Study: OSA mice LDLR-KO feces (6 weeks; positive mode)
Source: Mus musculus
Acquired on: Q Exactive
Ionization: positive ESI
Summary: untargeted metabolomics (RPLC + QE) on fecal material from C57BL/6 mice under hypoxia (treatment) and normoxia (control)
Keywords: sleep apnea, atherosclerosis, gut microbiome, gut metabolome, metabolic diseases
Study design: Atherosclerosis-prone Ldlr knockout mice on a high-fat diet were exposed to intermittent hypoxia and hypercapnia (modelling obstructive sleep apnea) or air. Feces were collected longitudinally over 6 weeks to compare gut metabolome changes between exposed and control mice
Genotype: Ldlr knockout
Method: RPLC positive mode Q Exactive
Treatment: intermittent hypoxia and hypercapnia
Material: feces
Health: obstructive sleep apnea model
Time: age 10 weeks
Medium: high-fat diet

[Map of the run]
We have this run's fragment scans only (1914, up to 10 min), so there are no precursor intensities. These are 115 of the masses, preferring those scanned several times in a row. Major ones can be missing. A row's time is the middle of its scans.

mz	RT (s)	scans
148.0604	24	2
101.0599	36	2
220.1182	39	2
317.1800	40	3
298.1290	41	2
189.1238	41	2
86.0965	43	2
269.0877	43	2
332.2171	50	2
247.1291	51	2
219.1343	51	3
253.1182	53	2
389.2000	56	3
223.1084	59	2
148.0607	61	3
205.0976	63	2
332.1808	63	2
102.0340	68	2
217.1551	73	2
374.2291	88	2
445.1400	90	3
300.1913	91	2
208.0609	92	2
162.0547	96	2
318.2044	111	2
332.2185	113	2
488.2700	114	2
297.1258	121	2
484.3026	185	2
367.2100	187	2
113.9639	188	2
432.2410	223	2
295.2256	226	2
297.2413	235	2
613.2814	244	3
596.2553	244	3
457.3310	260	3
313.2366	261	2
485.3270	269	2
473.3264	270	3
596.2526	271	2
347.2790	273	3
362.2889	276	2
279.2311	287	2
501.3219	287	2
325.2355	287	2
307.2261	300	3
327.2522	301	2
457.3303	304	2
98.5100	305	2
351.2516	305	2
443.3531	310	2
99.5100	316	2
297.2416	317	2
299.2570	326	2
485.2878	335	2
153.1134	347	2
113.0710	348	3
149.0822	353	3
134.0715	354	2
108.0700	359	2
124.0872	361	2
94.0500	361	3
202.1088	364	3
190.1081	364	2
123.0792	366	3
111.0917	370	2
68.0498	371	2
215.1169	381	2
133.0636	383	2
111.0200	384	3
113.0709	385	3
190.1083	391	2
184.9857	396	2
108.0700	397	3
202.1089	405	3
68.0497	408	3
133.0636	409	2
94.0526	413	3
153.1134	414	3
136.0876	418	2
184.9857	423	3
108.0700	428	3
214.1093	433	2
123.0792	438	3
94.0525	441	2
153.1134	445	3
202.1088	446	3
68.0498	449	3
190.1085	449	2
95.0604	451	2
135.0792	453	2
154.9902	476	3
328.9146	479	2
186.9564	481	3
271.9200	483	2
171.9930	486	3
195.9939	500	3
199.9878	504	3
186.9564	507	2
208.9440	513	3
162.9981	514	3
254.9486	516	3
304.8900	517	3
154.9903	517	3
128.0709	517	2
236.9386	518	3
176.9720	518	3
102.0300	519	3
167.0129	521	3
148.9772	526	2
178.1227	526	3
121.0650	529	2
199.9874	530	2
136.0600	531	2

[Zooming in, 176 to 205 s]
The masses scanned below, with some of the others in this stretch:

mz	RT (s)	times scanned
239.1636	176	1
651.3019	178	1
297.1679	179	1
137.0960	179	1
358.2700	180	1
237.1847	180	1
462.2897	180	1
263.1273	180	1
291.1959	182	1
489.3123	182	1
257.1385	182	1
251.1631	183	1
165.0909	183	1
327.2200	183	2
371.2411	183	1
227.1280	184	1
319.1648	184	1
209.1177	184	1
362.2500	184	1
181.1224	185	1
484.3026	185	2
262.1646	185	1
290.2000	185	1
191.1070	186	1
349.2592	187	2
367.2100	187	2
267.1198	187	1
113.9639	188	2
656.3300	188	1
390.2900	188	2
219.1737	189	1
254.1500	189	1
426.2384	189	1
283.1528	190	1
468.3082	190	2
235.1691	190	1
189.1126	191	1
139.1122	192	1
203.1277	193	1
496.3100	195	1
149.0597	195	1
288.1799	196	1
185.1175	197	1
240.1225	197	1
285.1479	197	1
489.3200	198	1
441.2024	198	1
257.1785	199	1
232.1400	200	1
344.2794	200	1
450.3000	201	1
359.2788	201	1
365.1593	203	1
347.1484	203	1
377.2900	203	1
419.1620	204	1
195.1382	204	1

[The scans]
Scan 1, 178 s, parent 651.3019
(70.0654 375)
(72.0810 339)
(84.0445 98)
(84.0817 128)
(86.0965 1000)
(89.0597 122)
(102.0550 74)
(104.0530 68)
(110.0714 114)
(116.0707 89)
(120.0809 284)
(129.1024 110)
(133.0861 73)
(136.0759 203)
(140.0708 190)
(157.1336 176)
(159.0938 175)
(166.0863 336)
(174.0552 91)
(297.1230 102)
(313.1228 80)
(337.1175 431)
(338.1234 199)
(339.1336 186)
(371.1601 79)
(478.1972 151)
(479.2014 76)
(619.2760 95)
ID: Likely formula C34H42N4O9 ([M+H]+, ion C34H43N4O9+). A better scan would help confirm this.
Fragment ions:
619.2760 C33H39N4O8+ (loss of CH4O)
479.2014 C23H31N2O9+
478.1972 C26H28N3O6+
371.1601 C20H23N2O5+
339.1336 C19H19N2O4+
337.1175 C19H17N2O4+
297.1230 C17H17N2O3+
174.0552 C10H8NO2+
166.0863 C9H12NO2+
157.1336 C8H17N2O+
140.0708 C7H10NO2+
136.0759 C8H10NO+
129.1024 C6H13N2O+
120.0809 C8H10N+
116.0707 C5H10NO2+
110.0714 C5H8N3+
102.0550 C4H8NO2+
86.0965 C5H12N+
84.0817 C5H10N+
84.0445 C4H6NO+
72.0810 C4H10N+
70.0654 C4H8N+

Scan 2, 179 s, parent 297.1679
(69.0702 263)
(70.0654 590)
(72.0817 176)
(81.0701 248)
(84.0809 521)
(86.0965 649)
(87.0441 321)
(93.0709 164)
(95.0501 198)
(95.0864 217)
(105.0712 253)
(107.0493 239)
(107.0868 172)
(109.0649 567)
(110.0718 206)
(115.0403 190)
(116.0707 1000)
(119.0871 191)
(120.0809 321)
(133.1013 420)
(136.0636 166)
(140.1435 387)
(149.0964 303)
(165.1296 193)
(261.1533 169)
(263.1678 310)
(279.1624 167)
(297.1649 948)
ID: Fragments with one fitting formula: 140.1435 C9H18N+, 133.1013 C10H13+, 120.0809 C8H10N+, 116.0707 C5H10NO2+, 107.0868 C8H11+, 105.0712 C8H9+, 95.0864 C7H11+, 95.0501 C6H7O+, 93.0709 C7H9+, 87.0441 C4H7O2+, 86.0965 C5H12N+, 84.0809 C5H10N+, 81.0701 C6H9+, 72.0817 C4H10N+, 70.0654 C4H8N+, 69.0702 C5H9+. No formula scored well. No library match.

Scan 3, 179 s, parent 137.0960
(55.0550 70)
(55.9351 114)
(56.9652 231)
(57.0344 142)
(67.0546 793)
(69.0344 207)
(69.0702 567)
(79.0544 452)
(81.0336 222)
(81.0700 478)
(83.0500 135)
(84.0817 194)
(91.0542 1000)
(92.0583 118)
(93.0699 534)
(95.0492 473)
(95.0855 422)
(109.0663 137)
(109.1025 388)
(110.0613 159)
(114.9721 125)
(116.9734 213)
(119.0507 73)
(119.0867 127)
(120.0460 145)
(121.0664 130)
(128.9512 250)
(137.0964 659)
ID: Losses from the precursor: C2H2O to 95.0855, C3H6 to 95.0492, C2H6O to 91.0542, C4H8 to 81.0336. Fragments with one fitting formula: 119.0867 C9H11+, 109.1025 C8H13+, 95.0855 C7H11+, 93.0699 C7H9+, 91.0542 C7H7+, 83.0500 C5H7O+, 81.0700 C6H9+, 79.0544 C6H7+, 69.0702 C5H9+, 69.0344 C4H5O+, 67.0546 C5H7+, 57.0344 C3H5O+, 55.0550 C4H7+. No formula scored well. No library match.

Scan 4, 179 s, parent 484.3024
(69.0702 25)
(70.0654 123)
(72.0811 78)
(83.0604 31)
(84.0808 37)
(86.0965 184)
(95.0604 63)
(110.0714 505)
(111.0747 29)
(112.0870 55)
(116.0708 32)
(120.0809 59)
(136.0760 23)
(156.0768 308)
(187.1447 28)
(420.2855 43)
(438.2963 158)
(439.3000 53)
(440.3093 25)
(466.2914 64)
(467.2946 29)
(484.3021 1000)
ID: Tentative composition C24H42N3O7+.
Fragment ions:
484.3021 C24H42N3O7+ precursor
466.2914 C24H40N3O6+ (loss of H2O)
440.3093 C23H42N3O5+ (loss of CO2)
438.2963 C23H40N3O5+ (loss of CH2O2)
420.2855 C23H38N3O4+ (loss of CH2O2 + H2O)
187.1447 C9H19N2O2+
156.0768 C6H10N3O2+
136.0760 C8H10NO+
120.0809 C8H10N+
116.0708 C5H10NO2+
112.0870 C5H10N3+
110.0714 C5H8N3+
95.0604 C5H7N2+
86.0965 C5H12N+
84.0808 C5H10N+
83.0604 C4H7N2+
72.0811 C4H10N+
70.0654 C4H8N+
69.0702 C5H9+

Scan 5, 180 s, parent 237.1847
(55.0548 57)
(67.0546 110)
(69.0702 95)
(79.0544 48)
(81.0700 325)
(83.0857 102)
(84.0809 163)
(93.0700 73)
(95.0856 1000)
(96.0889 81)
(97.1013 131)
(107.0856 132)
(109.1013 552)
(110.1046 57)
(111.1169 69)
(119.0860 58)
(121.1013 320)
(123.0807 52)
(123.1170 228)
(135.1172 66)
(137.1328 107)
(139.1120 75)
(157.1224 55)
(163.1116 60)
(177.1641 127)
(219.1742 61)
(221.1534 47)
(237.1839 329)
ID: Losses from the precursor: C2H4O2 to 177.1641. Fragments with one fitting formula: 137.1328 C10H17+, 135.1172 C10H15+, 123.1170 C9H15+, 119.0860 C9H11+, 111.1169 C8H15+, 109.1013 C8H13+, 107.0856 C8H11+, 97.1013 C7H13+, 95.0856 C7H11+, 93.0700 C7H9+, 83.0857 C6H11+, 81.0700 C6H9+, 69.0702 C5H9+, 67.0546 C5H7+, 55.0548 C4H7+. No formula scored well. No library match.

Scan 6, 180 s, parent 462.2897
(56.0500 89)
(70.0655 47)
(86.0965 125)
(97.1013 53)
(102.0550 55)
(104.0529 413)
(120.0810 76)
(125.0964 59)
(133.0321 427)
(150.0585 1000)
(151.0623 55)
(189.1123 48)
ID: Tentative composition C23H44NO6S+.
Fragment ions:
189.1123 C9H17O4+
150.0585 C5H12NO2S+
133.0321 C5H9O2S+
125.0964 C8H13O+
120.0810 C8H10N+
104.0529 C4H10NS+
102.0550 C4H8NO2+
97.1013 C7H13+
86.0965 C5H12N+
70.0655 C4H8N+
56.0500 C3H6N+

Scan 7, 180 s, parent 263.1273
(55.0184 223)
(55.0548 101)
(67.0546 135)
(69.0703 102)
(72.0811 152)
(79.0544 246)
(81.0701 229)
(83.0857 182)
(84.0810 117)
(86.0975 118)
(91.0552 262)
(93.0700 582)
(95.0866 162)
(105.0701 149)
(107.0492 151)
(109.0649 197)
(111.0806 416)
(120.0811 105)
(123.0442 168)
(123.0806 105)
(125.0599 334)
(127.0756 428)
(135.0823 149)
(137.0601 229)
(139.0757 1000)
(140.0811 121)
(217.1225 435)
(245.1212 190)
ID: Losses from the precursor: CH2O2 to 217.1225. Fragments with one fitting formula: 120.0811 C8H10N+, 105.0701 C8H9+, 95.0866 C7H11+, 93.0700 C7H9+, 91.0552 C7H7+, 86.0975 C5H12N+, 84.0810 C5H10N+, 83.0857 C6H11+, 81.0701 C6H9+, 79.0544 C6H7+, 72.0811 C4H10N+, 69.0703 C5H9+, 67.0546 C5H7+, 55.0548 C4H7+, 55.0184 C3H3O+. No formula scored well. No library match.

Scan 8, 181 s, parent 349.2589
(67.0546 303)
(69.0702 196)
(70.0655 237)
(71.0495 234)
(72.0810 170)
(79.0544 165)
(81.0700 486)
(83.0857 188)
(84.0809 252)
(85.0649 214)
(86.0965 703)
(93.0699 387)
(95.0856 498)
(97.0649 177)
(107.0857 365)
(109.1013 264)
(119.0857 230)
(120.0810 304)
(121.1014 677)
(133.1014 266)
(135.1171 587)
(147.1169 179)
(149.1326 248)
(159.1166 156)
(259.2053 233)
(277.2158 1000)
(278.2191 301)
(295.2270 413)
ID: Losses from the precursor: 3 H2O to 295.2270. Fragments with one fitting formula: 159.1166 C12H15+, 149.1326 C11H17+, 147.1169 C11H15+, 135.1171 C10H15+, 133.1014 C10H13+, 120.0810 C8H10N+, 119.0857 C9H11+, 109.1013 C8H13+, 107.0857 C8H11+, 95.0856 C7H11+, 93.0699 C7H9+, 86.0965 C5H12N+, 84.0809 C5H10N+, 83.0857 C6H11+, 81.0700 C6H9+, 79.0544 C6H7+, 72.0810 C4H10N+, 70.0655 C4H8N+, 69.0702 C5H9+, 67.0546 C5H7+. No formula scored well. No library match.

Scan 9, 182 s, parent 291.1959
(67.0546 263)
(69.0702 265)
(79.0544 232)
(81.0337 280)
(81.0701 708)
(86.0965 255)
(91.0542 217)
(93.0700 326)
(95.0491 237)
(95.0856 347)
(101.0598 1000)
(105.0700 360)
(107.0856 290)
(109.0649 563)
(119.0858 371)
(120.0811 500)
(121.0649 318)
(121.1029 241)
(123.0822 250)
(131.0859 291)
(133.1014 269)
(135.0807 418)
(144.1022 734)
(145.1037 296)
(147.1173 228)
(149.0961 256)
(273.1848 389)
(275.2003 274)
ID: Losses from the precursor: H2O to 273.1848. Fragments with one fitting formula: 147.1173 C11H15+, 133.1014 C10H13+, 131.0859 C10H11+, 119.0858 C9H11+, 107.0856 C8H11+, 105.0700 C8H9+, 95.0856 C7H11+, 93.0700 C7H9+, 91.0542 C7H7+, 86.0965 C5H12N+, 81.0701 C6H9+, 79.0544 C6H7+, 69.0702 C5H9+, 67.0546 C5H7+. No formula scored well. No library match.

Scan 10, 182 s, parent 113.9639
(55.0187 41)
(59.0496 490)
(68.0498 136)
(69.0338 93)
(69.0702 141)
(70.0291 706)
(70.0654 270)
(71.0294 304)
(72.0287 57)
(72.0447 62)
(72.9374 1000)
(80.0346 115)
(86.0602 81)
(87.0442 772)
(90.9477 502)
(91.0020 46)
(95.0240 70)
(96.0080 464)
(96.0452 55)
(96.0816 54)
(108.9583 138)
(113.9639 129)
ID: Probably not a sample metabolite as such: iron adduct ion, FeC2H4NO+.

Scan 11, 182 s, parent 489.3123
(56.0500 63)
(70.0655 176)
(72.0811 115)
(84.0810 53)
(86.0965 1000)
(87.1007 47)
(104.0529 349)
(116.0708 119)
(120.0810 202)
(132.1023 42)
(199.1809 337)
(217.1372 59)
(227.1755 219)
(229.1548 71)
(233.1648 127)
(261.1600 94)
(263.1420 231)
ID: Tentative composition C23H45N4O5S+.
Fragment ions:
261.1600 C15H21N2O2+
233.1648 C14H21N2O+
229.1548 C11H21N2O3+
227.1755 C12H23N2O2+
217.1372 C10H21N2OS+
199.1809 C11H23N2O+
132.1023 C6H14NO2+
120.0810 C8H10N+
116.0708 C5H10NO2+
104.0529 C4H10NS+
86.0965 C5H12N+
84.0810 C5H10N+
72.0811 C4H10N+
70.0655 C4H8N+
56.0500 C3H6N+

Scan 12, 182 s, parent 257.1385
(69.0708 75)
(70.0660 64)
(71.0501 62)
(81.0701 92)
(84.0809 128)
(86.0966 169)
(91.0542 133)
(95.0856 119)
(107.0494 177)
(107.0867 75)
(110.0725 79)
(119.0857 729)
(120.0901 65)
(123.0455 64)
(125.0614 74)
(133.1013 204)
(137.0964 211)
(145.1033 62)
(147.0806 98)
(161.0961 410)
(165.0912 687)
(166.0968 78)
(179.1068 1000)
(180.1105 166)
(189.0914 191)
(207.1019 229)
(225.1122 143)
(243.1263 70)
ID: Losses from the precursor: CH4O to 225.1122, C6H10O5 to 95.0856. Fragments with one fitting formula: 133.1013 C10H13+, 119.0857 C9H11+, 107.0867 C8H11+, 95.0856 C7H11+, 91.0542 C7H7+, 86.0966 C5H12N+, 84.0809 C5H10N+, 81.0701 C6H9+, 71.0501 C4H7O+, 70.0660 C4H8N+, 69.0708 C5H9+. No formula scored well. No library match.

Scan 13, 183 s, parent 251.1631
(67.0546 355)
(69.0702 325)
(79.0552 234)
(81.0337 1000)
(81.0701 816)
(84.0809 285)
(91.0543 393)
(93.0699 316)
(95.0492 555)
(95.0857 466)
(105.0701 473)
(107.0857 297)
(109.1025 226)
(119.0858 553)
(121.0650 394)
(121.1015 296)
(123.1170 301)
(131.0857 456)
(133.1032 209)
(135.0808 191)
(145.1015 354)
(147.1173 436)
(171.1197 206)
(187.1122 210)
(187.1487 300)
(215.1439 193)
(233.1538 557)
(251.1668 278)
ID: Losses from the precursor: H2O to 233.1538, 2 H2O to 215.1439, CH2O2 + H2O to 187.1487. Fragments with one fitting formula: 147.1173 C11H15+, 145.1015 C11H13+, 131.0857 C10H11+, 123.1170 C9H15+, 119.0858 C9H11+, 109.1025 C8H13+, 107.0857 C8H11+, 105.0701 C8H9+, 95.0857 C7H11+, 93.0699 C7H9+, 91.0543 C7H7+, 84.0809 C5H10N+, 81.0701 C6H9+, 79.0552 C6H7+, 69.0702 C5H9+, 67.0546 C5H7+. No formula scored well. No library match.

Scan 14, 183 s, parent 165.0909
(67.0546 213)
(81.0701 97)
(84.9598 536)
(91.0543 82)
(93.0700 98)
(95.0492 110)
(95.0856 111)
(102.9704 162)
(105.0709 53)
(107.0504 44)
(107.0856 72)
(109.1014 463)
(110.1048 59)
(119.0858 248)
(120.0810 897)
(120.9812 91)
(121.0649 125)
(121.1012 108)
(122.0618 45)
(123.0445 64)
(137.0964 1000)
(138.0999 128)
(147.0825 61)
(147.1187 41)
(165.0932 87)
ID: Losses from the precursor: CO to 137.0964, CH2O2 to 119.0858. Fragments with one fitting formula: 120.0810 C8H10N+, 119.0858 C9H11+, 109.1014 C8H13+, 107.0856 C8H11+, 105.0709 C8H9+, 95.0856 C7H11+, 93.0700 C7H9+, 91.0543 C7H7+, 81.0701 C6H9+, 67.0546 C5H7+. No formula scored well. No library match.

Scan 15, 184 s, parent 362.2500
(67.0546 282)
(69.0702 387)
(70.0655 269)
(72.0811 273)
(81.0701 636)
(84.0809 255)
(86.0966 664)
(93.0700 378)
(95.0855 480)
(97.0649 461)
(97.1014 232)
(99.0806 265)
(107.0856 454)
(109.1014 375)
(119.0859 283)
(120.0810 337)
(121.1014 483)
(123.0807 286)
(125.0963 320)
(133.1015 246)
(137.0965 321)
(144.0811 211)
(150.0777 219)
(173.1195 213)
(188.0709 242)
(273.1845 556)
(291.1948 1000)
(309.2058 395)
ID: Tentative composition C18H36NO6+. A better scan would help confirm this.
Fragment ions:
309.2058 C18H29O4+ (loss of 2 H2O + NH3)
291.1948 C18H27O3+
273.1845 C18H25O2+
137.0965 C9H13O+
133.1015 C10H13+
125.0963 C8H13O+
123.0807 C8H11O+
119.0859 C9H11+
109.1014 C8H13+
107.0856 C8H11+
99.0806 C6H11O+
97.1014 C7H13+
97.0649 C6H9O+
95.0855 C7H11+
93.0700 C7H9+
81.0701 C6H9+
69.0702 C5H9+
67.0546 C5H7+

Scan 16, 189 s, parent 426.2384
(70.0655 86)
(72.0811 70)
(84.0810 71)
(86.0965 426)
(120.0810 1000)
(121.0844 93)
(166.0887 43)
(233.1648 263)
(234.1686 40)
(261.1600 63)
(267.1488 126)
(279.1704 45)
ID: Likely formula C24H31N3O4 ([M+H]+, ion C24H32N3O4+).
Fragment ions:
279.1704 C15H23N2O3+
267.1488 C17H19N2O+
261.1600 C15H21N2O2+
233.1648 C14H21N2O+
120.0810 C8H10N+
86.0965 C5H12N+
84.0810 C5H10N+
72.0811 C4H10N+
70.0655 C4H8N+
Possible structures for C24H31N3O4 [M+H]+ (probability):
Phe-Leu-Phe, CC(C)CC(NC(=O)C(N)Cc1ccccc1)C(=O)NC(Cc1ccccc1)C(=O)O, p=0.25
Leu-Phe-Phe, CC(C)CC(N)C(=O)NC(Cc1ccccc1)C(=O)NC(Cc1ccccc1)C(=O)O, p=0.14
Phe-Phe-Leu, CC(C)CC(NC(=O)C(Cc1ccccc1)NC(=O)C(N)Cc1ccccc1)C(=O)O, p=0.04
Phe-Ile-Phe, CCC(C)C(NC(=O)C(N)Cc1ccccc1)C(=O)NC(Cc1ccccc1)C(=O)O, p=0.03
not listed, p=0.54

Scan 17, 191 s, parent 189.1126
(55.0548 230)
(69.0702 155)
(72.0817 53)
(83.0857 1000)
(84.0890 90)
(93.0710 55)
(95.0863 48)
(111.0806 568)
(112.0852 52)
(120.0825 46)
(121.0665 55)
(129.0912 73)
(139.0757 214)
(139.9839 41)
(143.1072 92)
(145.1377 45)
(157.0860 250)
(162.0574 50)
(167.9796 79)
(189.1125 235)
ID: Tentatively Suberic acid monomethyl ester, COC(=O)CCCCCCC(=O)O (C9H16O4, [M+H]+).
Fragment ions:
189.1125 C9H17O4+ precursor
157.0860 C8H13O3+ (loss of CH4O)
143.1072 C8H15O2+ (loss of CH2O2)
139.0757 C8H11O2+
129.0912 C7H13O2+ (loss of C2H4O2)
111.0806 C7H11O+ (loss of C2H6O3)
95.0863 C7H11+ (loss of C2H6O4)
93.0710 C7H9+
83.0857 C6H11+
69.0702 C5H9+
55.0548 C4H7+
Possible structures for C9H16O4 [M+H]+ (probability):
Suberic acid monomethyl ester, COC(=O)CCCCCCC(=O)O, p=0.55
Azelaic acid, O=C(O)CCCCCCCC(=O)O, p=0.10
not listed, p=0.35

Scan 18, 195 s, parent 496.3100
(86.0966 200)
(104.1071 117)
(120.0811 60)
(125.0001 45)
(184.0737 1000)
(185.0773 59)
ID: Fragments with one fitting formula: 120.0811 C8H10N+, 104.1071 C5H14NO+, 86.0966 C5H12N+. No formula scored well. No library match.

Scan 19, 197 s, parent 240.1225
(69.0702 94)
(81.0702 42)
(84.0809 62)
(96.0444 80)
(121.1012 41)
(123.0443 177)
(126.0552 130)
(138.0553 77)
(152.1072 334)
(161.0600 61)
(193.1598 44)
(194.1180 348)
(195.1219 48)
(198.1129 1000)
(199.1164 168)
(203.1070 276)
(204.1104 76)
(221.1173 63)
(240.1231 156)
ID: Likely formula C12H17NO4 ([M+H]+, ion C12H18NO4+).
Fragment ions:
240.1231 C12H18NO4+ precursor
198.1129 C10H16NO3+ (loss of C2H2O)
194.1180 C11H16NO2+ (loss of CH2O2)
161.0600 C10H9O2+
152.1072 C9H14NO+ (loss of C3H4O3)
138.0553 C7H8NO2+
126.0552 C6H8NO2+
123.0443 C7H7O2+
96.0444 C5H6NO+
84.0809 C5H10N+
81.0702 C6H9+
69.0702 C5H9+

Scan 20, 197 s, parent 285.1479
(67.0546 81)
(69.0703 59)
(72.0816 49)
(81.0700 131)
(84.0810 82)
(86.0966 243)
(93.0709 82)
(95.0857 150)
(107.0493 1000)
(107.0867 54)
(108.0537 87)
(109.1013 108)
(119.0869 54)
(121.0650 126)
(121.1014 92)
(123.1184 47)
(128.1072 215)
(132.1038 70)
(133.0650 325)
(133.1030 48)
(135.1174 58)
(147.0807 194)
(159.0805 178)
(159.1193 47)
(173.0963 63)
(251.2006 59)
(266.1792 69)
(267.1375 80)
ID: Fragments with one fitting formula: 135.1174 C10H15+, 119.0869 C9H11+, 109.1013 C8H13+, 107.0867 C8H11+, 95.0857 C7H11+, 93.0709 C7H9+, 86.0966 C5H12N+, 84.0810 C5H10N+, 81.0700 C6H9+, 69.0703 C5H9+, 67.0546 C5H7+. Ranked ion formulas (unconfirmed): C10H25N2O5S+, score 0.08. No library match.

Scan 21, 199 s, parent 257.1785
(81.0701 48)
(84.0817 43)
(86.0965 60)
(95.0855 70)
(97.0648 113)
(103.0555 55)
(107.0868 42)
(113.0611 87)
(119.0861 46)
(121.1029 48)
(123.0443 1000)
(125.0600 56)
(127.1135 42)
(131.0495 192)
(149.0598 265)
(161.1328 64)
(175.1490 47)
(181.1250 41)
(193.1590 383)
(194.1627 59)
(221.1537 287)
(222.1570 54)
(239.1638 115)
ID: Fragments with one fitting formula: 95.0855 C7H11+, 86.0965 C5H12N+. No formula scored well. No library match.

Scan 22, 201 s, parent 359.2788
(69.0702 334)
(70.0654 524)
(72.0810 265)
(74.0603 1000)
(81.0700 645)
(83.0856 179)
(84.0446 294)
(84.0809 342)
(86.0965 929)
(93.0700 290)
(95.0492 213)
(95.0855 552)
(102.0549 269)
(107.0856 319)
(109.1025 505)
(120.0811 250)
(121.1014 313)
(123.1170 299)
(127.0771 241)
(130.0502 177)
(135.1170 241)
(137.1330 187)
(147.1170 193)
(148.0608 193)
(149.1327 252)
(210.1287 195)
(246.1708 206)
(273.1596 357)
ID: Fragments with one fitting formula: 149.1327 C11H17+, 147.1170 C11H15+, 137.1330 C10H17+, 135.1170 C10H15+, 130.0502 C5H8NO3+, 123.1170 C9H15+, 120.0811 C8H10N+, 109.1025 C8H13+, 107.0856 C8H11+, 102.0549 C4H8NO2+, 95.0855 C7H11+, 93.0700 C7H9+, 86.0965 C5H12N+, 84.0809 C5H10N+, 84.0446 C4H6NO+, 83.0856 C6H11+, 81.0700 C6H9+, 74.0603 C3H8NO+, 72.0810 C4H10N+, 70.0654 C4H8N+, 69.0702 C5H9+. No formula scored well. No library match.

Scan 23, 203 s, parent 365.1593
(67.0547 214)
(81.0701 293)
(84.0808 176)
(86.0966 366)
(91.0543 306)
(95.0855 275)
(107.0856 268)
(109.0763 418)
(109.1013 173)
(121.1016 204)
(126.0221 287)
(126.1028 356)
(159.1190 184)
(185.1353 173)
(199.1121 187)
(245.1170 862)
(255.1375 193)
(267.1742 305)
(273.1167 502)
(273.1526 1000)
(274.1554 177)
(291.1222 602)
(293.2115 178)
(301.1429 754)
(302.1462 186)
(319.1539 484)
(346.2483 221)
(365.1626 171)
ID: Losses from the precursor: CH2O2 to 319.1539, CH2O2 + H2O to 301.1429. Fragments with one fitting formula: 109.1013 C8H13+, 109.0763 C6H9N2+, 107.0856 C8H11+, 95.0855 C7H11+, 91.0543 C7H7+, 86.0966 C5H12N+, 84.0808 C5H10N+, 81.0701 C6H9+, 67.0547 C5H7+. Ranked ion formulas (unconfirmed): C20H21N4O3+, score 0.14. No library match.

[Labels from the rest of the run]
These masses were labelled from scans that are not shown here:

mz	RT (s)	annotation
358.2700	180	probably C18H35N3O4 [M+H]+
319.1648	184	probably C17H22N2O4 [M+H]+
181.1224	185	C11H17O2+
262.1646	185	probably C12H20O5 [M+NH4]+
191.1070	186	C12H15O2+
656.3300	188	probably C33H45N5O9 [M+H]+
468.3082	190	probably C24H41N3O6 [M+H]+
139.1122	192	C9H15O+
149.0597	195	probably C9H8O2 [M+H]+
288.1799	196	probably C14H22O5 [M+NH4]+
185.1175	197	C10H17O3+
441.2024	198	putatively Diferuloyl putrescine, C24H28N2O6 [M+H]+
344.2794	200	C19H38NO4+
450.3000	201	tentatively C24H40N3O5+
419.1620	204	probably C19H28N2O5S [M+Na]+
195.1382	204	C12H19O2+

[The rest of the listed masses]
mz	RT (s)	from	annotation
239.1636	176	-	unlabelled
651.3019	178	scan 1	probably C34H42N4O9 [M+H]+
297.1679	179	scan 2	unlabelled
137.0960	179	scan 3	unlabelled
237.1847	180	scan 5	unlabelled
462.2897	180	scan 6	tentatively C23H44NO6S+
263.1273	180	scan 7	unlabelled
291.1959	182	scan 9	unlabelled
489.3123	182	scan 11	tentatively C23H45N4O5S+
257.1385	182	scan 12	unlabelled
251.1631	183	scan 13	unlabelled
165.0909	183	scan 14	unlabelled
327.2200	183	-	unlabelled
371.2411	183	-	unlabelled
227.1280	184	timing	probably [M+H-H2O]+ of the molecule that gives 262.1646 (C12H20O5)
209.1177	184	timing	probably [M+H-2H2O]+ of the molecule that gives 262.1646 (C12H20O5)
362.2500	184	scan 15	tentatively C18H36NO6+
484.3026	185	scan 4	tentatively C24H42N3O7+
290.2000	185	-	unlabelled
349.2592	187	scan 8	unlabelled
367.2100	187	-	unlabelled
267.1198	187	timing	probably [M+Na]+ of the molecule that gives 262.1646 (C12H20O5)
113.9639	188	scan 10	probably an iron adduct ion
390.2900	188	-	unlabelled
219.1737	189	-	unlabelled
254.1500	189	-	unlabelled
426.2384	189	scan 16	probably C24H31N3O4 [M+H]+
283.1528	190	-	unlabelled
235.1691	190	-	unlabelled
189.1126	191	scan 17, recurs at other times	tentatively Suberic acid monomethyl ester, C9H16O4 [M+H]+ (perhaps background, or a peak's tail)
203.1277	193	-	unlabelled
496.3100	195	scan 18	unlabelled
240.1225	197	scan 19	probably C12H17NO4 [M+H]+
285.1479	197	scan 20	unlabelled
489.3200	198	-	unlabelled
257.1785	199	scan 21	unlabelled
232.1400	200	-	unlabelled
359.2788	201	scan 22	unlabelled
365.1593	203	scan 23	unlabelled
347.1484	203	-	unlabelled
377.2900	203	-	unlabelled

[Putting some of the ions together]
- At 185 s, 4 masses probably come from one molecule, C12H20O5: 262.1646 [M+NH4]+, 267.1198 [M+Na]+, 227.1280 [M+H-H2O]+ and 209.1177 [M+H-2H2O]+.